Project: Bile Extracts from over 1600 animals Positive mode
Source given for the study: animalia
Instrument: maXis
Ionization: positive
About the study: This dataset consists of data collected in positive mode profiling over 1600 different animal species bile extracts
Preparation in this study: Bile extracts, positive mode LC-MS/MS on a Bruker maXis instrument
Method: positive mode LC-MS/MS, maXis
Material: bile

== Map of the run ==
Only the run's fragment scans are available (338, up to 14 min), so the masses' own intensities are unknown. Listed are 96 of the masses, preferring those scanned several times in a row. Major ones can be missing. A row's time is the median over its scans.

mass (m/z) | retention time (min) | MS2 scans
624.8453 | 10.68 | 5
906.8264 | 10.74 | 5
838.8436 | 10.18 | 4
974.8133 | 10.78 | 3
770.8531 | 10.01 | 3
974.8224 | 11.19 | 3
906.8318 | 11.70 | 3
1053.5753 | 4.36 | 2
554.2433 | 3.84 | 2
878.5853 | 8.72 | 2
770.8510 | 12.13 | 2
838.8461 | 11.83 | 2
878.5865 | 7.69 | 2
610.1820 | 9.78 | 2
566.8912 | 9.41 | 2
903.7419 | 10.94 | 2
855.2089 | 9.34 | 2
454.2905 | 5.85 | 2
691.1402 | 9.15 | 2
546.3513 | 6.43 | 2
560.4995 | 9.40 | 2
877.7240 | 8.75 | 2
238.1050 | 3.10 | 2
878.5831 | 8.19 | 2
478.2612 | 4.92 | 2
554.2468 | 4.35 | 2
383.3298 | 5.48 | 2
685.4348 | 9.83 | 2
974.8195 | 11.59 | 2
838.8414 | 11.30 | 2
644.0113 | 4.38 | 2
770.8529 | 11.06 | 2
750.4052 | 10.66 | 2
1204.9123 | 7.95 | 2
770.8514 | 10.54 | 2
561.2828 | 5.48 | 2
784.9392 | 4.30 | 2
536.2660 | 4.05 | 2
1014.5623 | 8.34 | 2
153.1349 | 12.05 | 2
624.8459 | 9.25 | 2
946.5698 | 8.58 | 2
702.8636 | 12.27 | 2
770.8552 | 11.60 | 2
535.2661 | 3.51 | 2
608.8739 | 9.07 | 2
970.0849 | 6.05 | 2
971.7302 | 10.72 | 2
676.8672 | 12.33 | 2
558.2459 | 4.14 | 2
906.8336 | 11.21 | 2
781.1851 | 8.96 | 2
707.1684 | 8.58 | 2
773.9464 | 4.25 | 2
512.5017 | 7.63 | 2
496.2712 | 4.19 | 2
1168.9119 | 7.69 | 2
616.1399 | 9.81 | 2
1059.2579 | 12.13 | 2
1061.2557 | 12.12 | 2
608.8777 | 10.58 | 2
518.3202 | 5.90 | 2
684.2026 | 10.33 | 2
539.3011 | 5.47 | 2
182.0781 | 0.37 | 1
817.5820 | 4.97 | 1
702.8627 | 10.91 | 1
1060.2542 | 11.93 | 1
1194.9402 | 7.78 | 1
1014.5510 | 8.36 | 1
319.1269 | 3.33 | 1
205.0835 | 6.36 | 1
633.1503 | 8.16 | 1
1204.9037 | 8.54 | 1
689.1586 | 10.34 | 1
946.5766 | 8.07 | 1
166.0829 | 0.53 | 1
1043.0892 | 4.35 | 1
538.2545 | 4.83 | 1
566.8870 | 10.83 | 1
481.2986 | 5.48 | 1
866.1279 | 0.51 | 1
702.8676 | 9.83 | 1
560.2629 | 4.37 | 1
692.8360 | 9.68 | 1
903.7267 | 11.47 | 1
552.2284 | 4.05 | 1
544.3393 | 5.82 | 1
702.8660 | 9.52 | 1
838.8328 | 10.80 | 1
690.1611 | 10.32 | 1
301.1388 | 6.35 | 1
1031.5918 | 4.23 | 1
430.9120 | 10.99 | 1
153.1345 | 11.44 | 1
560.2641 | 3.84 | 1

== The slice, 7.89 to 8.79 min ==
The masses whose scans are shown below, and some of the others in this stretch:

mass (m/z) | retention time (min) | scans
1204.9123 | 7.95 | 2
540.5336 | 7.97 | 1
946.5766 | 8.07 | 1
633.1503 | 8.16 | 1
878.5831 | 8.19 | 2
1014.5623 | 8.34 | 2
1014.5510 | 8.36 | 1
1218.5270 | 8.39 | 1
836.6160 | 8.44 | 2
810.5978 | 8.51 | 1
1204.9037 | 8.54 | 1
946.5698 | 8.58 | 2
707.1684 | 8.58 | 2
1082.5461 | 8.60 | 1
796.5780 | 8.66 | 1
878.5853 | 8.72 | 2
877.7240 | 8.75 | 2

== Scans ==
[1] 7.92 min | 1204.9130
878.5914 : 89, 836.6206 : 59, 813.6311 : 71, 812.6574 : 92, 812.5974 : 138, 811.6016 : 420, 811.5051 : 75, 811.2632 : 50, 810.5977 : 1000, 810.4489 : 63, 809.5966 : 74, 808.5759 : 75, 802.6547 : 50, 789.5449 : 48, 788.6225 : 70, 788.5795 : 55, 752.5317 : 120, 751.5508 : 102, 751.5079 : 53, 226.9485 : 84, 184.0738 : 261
Probably LPC 23:0, C31H64NO7P, as [2M+NH4]+. This ion alone may not settle the call.
Assigned peaks:
m/z 811.5051 C37H81O14P2+

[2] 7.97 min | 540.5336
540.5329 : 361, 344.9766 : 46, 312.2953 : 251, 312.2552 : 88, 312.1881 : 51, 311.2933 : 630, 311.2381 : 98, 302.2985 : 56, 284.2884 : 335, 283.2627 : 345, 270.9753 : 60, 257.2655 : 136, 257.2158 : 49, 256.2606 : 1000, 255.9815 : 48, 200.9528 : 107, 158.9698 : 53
Ion formula probably C34H70NO3+. This scan alone may not settle the call.
Assigned peaks:
m/z 540.5329 C34H70NO3+ precursor
m/z 311.2933 C20H39O2+
m/z 283.2627 C18H35O2+
m/z 256.2606 C16H34NO+

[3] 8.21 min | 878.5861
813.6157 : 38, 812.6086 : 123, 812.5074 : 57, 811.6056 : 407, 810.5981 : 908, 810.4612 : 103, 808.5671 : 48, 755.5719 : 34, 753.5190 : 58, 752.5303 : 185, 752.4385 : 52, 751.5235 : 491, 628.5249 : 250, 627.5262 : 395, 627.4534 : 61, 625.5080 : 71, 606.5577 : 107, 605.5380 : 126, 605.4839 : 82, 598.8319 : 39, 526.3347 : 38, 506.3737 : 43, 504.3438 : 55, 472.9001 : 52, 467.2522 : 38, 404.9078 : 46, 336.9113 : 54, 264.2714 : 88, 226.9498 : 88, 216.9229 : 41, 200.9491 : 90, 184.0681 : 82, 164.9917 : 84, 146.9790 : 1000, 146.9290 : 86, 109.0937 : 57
Ion formula probably C47H86NNaO10P+. This ion alone may not settle the call.
Assigned peaks:
m/z 164.9917 C2H7NaO5P+

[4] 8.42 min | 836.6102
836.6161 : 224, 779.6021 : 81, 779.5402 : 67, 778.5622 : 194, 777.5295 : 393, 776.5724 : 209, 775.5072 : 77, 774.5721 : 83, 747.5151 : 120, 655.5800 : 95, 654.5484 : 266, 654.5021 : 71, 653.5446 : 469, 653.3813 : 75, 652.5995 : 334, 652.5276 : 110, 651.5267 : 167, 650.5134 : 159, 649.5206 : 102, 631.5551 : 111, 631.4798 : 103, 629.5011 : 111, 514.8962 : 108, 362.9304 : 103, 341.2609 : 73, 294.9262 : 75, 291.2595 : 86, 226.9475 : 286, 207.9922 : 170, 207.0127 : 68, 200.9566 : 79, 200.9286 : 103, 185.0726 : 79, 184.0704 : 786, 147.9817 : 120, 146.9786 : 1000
Ion formula probably C48H87NO8P+.

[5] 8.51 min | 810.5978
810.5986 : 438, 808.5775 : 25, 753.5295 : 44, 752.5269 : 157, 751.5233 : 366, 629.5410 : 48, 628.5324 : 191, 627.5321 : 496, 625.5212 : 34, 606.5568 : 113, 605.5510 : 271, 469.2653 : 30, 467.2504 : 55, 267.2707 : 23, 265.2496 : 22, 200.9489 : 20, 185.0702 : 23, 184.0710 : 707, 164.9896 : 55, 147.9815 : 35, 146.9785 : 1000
Composition C46H85NO8P+; not identified further. Likely class: Glycerophospholipids. This scan alone may not settle the call.
Assigned peaks:
m/z 810.5986 C46H85NO8P+ precursor
m/z 751.5233 C43H76O8P+ (C3H9N lost)
m/z 628.5324 C40H70NO4+ (C6H15O4P lost)
m/z 627.5321 C41H71O4+ (C5H14NO4P lost)
m/z 605.5510 C39H73O4+

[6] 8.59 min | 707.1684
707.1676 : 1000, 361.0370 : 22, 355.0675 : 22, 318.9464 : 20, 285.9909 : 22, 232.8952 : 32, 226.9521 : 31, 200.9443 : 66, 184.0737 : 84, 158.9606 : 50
Likely siloxane background ion. This scan alone may not settle the call.

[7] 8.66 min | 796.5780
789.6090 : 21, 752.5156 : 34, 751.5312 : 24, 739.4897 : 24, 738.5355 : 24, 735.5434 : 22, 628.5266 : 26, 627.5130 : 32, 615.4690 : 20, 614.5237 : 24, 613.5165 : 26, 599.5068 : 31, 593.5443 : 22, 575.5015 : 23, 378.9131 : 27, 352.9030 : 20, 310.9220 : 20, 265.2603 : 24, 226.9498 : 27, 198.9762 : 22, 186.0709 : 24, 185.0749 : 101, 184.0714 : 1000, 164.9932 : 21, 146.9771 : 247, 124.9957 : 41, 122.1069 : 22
C45H83NO8P+; most likely C45H82NO8P as [M+H]+. No structure assigned. Likely class: Glycerophospholipids.
Assigned peaks:
m/z 184.0714 C5H15NO4P+

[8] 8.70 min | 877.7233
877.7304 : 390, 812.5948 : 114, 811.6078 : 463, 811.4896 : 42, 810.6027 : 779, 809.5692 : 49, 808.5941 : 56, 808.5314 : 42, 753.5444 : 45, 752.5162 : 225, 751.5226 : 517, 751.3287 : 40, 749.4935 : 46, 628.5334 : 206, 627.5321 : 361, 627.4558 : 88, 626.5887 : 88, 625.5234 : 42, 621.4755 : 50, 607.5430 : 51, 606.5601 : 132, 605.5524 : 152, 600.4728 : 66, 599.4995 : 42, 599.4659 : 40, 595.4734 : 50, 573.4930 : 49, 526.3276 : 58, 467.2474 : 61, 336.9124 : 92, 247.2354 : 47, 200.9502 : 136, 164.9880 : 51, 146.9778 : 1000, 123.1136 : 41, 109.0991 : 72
Ion formula probably C55H98NaO6+. This spectrum alone may not be enough to confirm it. Some main peaks are unassigned, so the spectrum may be mixed.

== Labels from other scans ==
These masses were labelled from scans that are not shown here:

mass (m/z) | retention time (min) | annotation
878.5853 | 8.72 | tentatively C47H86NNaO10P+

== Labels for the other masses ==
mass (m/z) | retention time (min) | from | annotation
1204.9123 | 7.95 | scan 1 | likely LPC 23:0, C31H64NO7P [2M+NH4]+
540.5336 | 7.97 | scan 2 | tentatively C34H70NO3+
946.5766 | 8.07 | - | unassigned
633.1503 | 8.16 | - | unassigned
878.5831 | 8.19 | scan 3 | tentatively C47H86NNaO10P+
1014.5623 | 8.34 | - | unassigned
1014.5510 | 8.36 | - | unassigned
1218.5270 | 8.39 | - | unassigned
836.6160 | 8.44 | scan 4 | tentatively C48H87NO8P+
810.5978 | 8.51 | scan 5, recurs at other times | probably C46H85NO8P+ (perhaps background, or a peak's tail)
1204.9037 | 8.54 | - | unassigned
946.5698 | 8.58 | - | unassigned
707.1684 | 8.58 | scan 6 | probably a siloxane background ion
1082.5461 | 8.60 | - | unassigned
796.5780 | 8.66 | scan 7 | probably C45H82NO8P [M+H]+
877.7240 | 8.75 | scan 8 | tentatively C55H98NaO6+ (the spectrum may be mixed)